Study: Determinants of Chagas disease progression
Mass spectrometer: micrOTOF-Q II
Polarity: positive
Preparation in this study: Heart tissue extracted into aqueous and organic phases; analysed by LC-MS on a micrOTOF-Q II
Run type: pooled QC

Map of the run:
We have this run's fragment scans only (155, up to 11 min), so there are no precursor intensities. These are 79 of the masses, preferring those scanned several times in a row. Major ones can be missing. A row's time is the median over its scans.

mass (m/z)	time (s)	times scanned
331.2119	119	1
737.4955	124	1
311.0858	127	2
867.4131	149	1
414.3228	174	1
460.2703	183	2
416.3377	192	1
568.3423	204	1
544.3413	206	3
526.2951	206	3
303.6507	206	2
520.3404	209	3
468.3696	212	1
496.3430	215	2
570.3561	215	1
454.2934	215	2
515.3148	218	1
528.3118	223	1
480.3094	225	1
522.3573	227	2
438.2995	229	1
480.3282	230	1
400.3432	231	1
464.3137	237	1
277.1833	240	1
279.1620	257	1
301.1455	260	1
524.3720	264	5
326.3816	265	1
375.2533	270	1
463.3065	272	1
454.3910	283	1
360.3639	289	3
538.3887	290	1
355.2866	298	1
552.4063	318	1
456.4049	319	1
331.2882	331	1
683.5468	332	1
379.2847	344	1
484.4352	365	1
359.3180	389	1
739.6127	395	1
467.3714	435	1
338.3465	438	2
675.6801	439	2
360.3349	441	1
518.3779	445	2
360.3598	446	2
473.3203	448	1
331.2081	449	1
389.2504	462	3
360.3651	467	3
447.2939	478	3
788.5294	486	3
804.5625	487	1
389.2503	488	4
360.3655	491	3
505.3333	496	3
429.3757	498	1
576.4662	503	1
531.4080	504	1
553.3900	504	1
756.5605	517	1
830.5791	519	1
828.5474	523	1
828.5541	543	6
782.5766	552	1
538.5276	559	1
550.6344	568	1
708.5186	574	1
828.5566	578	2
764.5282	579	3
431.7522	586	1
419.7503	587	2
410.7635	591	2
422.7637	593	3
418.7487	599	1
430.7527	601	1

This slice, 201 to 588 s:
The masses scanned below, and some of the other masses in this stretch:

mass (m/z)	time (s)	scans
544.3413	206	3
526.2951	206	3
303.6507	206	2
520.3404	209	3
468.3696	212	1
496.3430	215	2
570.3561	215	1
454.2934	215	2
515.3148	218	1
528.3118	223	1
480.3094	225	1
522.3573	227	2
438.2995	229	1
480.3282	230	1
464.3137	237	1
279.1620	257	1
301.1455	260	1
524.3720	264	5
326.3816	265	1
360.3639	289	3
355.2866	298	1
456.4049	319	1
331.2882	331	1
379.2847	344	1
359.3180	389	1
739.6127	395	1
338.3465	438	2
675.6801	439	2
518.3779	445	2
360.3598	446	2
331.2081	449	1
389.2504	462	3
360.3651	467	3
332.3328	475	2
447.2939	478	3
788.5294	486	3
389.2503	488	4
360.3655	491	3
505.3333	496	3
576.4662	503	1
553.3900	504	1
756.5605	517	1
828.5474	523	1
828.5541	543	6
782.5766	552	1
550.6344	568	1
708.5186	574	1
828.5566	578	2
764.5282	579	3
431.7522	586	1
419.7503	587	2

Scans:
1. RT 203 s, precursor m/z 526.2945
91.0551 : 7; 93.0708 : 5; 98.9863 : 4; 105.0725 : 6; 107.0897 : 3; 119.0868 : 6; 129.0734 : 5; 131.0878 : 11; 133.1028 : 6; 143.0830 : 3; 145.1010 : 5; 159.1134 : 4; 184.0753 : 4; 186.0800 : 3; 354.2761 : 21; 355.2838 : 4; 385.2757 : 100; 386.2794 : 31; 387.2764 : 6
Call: Level 3: LPE 22:6 | C27H44NO7P | [M+H]+.
Peak assignments: 385.2757 = C25H37O3+; 355.2838 = C21H39O4+; 145.1010 = C11H13+; 133.1028 = C10H13+; 119.0868 = C9H11+; 93.0708 = C7H9+; 91.0551 = C7H7+

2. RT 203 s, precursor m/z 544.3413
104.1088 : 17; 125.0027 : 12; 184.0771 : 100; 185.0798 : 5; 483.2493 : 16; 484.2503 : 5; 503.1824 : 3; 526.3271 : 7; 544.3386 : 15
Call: Probably LPC 20:4, C28H50NO7P, as [M+H]+. (p = 0.88).
Peak assignments: 544.3386 = precursor; 526.3271 = C28H49NO6P+ (H2O lost); 184.0771 = C12H10NO+; 104.1088 = C5H14NO+

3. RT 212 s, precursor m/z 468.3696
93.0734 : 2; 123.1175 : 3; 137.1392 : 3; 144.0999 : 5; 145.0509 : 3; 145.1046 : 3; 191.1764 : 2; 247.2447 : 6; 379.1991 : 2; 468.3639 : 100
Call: Ion formula probably C27H50NO5+.

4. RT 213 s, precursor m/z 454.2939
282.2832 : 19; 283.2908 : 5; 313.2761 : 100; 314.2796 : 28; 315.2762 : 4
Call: Level 3: LPE 16:0 | C21H44NO7P | [M+H]+.
Peak assignments: 313.2761 = C19H37O3+

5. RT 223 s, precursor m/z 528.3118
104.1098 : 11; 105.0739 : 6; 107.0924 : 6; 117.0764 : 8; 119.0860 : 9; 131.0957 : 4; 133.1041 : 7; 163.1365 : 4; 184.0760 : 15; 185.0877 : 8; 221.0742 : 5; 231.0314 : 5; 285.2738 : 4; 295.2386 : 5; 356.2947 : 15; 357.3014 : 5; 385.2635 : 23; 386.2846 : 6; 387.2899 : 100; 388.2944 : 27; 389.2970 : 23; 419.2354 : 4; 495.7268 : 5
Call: Ion formula probably C27H47NO7P+. (p = 0.85). Class: Glycerophospholipids.
Peak assignments: 387.2899 = C25H39O3+; 386.2846 = C21H41NO3P+; 357.3014 = C21H41O4+; 356.2947 = C24H38NO+; 295.2386 = C15H36O3P+; 184.0760 = C12H10NO+; 119.0860 = C9H11+

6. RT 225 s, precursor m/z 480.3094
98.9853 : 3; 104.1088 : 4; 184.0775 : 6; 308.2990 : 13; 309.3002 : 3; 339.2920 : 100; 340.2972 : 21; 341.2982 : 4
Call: Ion formula C23H47NO7P+; adduct and structure open. (p = 1.00).
Peak assignments: 339.2920 = C21H39O3+; 308.2990 = C20H38NO+; 184.0775 = C12H10NO+; 104.1088 = C5H14NO+

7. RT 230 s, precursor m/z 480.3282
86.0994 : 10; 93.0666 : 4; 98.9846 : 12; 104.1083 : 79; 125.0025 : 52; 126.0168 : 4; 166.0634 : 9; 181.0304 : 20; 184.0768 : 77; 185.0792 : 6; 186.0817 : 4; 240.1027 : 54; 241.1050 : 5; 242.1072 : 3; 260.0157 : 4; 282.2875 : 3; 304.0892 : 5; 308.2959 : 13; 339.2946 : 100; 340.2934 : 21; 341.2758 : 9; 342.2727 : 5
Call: By mass alone: 104.1083 C5H14NO+. Candidate ion formulas, none certain: C26H46N3O3S+, score 0.11. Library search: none.

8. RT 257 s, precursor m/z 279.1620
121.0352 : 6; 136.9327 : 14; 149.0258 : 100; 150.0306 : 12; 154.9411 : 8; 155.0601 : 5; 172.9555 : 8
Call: Likely formula C16H22O4 ([M+H]+, ion C16H23O4+). Much of the strong signal is not assigned to this ion.

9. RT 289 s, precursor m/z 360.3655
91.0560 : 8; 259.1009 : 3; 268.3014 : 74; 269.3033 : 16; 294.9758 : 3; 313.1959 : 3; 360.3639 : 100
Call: [M]+ of C25H46N; probably Cetalkonium, CCCCCCCCCCCCCCCC[N+](C)(C)Cc1ccccc1 or a near isomer. (p = 0.83).
Structure candidates for C25H46N [M]+, most likely first: Cetalkonium, CCCCCCCCCCCCCCCC[N+](C)(C)Cc1ccccc1: 42%; other: 58%
Peak assignments: 360.3639 = precursor; 268.3014 = C18H38N+ (C7H8 lost); 91.0560 = C7H7+

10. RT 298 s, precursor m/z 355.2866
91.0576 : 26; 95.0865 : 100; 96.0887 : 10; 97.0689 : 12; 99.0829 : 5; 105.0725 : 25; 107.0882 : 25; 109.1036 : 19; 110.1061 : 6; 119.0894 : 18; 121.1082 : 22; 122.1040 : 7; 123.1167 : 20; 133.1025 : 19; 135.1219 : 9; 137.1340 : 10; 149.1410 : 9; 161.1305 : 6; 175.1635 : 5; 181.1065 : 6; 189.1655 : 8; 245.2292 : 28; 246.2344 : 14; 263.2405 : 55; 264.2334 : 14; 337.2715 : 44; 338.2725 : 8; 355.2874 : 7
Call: Likely formula C21H38O4 ([M+H]+, ion C21H39O4+). (p = 0.82).
Peak assignments: 355.2874 = precursor; 337.2715 = C21H37O3+ (H2O lost); 263.2405 = C18H31O+ (C3H8O3 lost); 245.2292 = C18H29+; 189.1655 = C14H21+; 137.1340 = C10H17+; 133.1025 = C10H13+; 123.1167 = C9H15+; 95.0865 = C7H11+

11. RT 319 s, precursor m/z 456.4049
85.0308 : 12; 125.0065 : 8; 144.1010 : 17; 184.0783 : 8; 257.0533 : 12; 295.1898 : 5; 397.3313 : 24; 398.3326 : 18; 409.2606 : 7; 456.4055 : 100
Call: Ion formula probably C27H54NO4+.

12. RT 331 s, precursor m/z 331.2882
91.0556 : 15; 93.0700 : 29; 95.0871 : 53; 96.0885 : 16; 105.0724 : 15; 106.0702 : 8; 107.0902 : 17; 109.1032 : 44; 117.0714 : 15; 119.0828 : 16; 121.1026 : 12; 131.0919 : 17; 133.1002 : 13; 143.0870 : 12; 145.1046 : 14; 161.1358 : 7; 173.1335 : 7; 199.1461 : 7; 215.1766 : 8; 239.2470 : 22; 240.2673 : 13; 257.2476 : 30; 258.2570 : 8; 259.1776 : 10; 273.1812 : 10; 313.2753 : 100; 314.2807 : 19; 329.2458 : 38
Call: Ion formula probably C19H39O4+. (p = 0.66).
Peak assignments: 313.2753 = C19H37O3+ (H2O lost); 257.2476 = C16H33O2+ (C3H6O2 lost); 173.1335 = C13H17+; 133.1002 = C10H13+; 121.1026 = C9H13+; 117.0714 = C9H9+; 109.1032 = C8H13+; 95.0871 = C7H11+; 93.0700 = C7H9+; 91.0556 = C7H7+

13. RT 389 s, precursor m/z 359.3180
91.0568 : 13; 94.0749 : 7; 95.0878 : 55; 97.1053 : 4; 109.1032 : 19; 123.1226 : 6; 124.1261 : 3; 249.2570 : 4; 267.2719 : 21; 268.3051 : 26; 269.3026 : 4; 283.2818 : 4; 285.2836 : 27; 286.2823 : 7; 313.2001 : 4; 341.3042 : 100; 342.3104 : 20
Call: Probably MG 18:0, C21H42O4, as [M+H]+. Much of the strong signal is not assigned to this ion.

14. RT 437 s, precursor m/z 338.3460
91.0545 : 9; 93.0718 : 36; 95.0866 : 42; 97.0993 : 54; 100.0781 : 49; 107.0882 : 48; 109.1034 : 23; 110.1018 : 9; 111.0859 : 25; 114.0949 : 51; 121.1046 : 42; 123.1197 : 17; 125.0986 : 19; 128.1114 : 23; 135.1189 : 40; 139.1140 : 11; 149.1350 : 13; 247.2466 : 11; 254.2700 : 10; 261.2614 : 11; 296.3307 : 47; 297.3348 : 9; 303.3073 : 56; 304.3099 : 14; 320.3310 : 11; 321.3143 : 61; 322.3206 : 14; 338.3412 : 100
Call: Probably FA 22:1 amide, C22H43NO, as [M+H]+.

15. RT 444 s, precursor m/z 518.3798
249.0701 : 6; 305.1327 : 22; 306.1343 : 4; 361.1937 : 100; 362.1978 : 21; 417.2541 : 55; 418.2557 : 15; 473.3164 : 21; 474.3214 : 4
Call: Mass differences fit C2H7N to 473.3164. Candidate ion formulas, none certain: C38H48N+, score 0.13. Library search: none.

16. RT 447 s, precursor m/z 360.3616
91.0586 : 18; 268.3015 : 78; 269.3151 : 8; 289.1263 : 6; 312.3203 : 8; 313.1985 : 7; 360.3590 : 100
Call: Tentatively Cetalkonium, CCCCCCCCCCCCCCCC[N+](C)(C)Cc1ccccc1 or a related isomer (C25H46N, [M]+). (p = 0.62). Class: Benzene and substituted derivatives.
Peak assignments: 360.3590 = precursor; 268.3015 = C18H38N+ (C7H8 lost)

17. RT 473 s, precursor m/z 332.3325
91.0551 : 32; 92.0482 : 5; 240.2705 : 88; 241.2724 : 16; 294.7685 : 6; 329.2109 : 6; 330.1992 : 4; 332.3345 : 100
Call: Tentatively Benzyl-dimethyl-tetradecylammonium, CCCCCCCCCCCCCC[N+](C)(C)Cc1ccccc1 or a related isomer (C23H42N, [M]+). (p = 0.61). Class: Benzene and substituted derivatives.
Peak assignments: 332.3345 = precursor; 240.2705 = C16H34N+ (C7H8 lost); 92.0482 = C6H6N+; 91.0551 = C7H7+

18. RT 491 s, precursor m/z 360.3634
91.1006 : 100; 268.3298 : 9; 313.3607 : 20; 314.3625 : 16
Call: Ion formula probably C25H46N+. This scan alone may not settle the call.

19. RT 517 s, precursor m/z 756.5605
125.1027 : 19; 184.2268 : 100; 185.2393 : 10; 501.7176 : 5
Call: Ion formula probably C42H79NO8P+. Much of the strong signal is not assigned to this ion.

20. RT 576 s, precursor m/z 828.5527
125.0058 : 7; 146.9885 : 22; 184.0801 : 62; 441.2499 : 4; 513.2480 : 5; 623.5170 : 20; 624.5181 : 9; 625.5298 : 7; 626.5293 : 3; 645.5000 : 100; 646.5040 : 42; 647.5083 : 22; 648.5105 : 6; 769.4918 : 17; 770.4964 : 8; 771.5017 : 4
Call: Ion formula probably C46H80NNaO8P+. This scan alone may not settle the call.

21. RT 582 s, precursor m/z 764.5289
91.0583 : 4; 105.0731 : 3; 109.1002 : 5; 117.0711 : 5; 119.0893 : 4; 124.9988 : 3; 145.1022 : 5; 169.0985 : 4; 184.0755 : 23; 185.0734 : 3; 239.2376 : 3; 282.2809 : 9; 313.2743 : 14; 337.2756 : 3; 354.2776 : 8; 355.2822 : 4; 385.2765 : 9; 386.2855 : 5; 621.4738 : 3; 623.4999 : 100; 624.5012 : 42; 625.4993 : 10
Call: Ion formula C43H75NO8P+; adduct and structure open.

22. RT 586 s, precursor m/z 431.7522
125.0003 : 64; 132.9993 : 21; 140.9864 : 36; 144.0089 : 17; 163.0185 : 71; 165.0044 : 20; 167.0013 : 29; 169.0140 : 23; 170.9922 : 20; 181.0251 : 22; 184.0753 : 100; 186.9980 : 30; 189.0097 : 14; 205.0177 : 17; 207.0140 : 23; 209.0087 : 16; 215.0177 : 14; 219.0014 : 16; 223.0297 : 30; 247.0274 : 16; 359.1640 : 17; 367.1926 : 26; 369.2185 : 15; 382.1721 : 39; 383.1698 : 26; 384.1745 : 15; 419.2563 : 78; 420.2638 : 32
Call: No formula scored well. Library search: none.

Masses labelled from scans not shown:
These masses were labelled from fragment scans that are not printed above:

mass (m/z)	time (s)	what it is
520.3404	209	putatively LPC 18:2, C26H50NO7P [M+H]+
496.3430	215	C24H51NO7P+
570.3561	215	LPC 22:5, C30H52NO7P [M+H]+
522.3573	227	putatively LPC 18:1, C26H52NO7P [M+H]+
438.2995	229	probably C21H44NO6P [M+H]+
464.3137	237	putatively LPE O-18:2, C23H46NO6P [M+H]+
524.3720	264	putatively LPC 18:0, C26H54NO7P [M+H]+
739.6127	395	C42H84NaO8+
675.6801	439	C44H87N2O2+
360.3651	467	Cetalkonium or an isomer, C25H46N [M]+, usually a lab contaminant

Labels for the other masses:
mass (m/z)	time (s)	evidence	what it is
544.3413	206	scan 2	likely LPC 20:4, C28H50NO7P [M+H]+
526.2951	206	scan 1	LPE 22:6, C27H44NO7P [M+H]+
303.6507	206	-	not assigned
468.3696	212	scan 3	tentatively C27H50NO5+
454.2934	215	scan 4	LPE 16:0, C21H44NO7P [M+H]+
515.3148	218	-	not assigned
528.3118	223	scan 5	tentatively C27H47NO7P+
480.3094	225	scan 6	C23H47NO7P+
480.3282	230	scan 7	not assigned
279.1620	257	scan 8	probably C16H22O4 [M+H]+ (the spectrum may be mixed)
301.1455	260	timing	probably [M+Na]+ of the molecule that gives 279.1620 (C16H22O4)
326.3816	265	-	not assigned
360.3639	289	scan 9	likely Cetalkonium or an isomer, C25H46N [M]+, usually a lab contaminant
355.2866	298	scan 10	probably C21H38O4 [M+H]+
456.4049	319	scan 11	tentatively C27H54NO4+
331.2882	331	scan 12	tentatively C19H39O4+
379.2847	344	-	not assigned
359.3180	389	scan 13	likely MG 18:0, C21H42O4 [M+H]+ (the spectrum may be mixed)
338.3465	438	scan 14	likely FA 22:1 amide, C22H43NO [M+H]+, usually a lab contaminant
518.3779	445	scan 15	not assigned
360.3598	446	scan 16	tentatively Cetalkonium or an isomer, C25H46N [M]+, usually a lab contaminant
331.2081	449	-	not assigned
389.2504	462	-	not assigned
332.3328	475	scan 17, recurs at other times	tentatively Benzyl-dimethyl-tetradecylammonium or an isomer, C23H42N [M]+, usually a lab contaminant (perhaps background, or a peak's tail)
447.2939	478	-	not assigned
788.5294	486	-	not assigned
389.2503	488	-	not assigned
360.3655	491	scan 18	tentatively C25H46N+
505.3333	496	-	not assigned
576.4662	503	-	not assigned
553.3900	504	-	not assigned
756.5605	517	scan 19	tentatively C42H79NO8P+ (the spectrum may be mixed)
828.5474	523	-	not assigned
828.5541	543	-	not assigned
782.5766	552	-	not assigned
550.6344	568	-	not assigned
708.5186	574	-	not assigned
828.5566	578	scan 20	tentatively C46H80NNaO8P+
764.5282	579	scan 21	probably C43H75NO8P+
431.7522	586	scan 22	not assigned
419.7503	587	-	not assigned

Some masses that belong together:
- At 257 s, 2 masses probably come from one molecule, C16H22O4: 279.1620 [M+H]+ and 301.1455 [M+Na]+.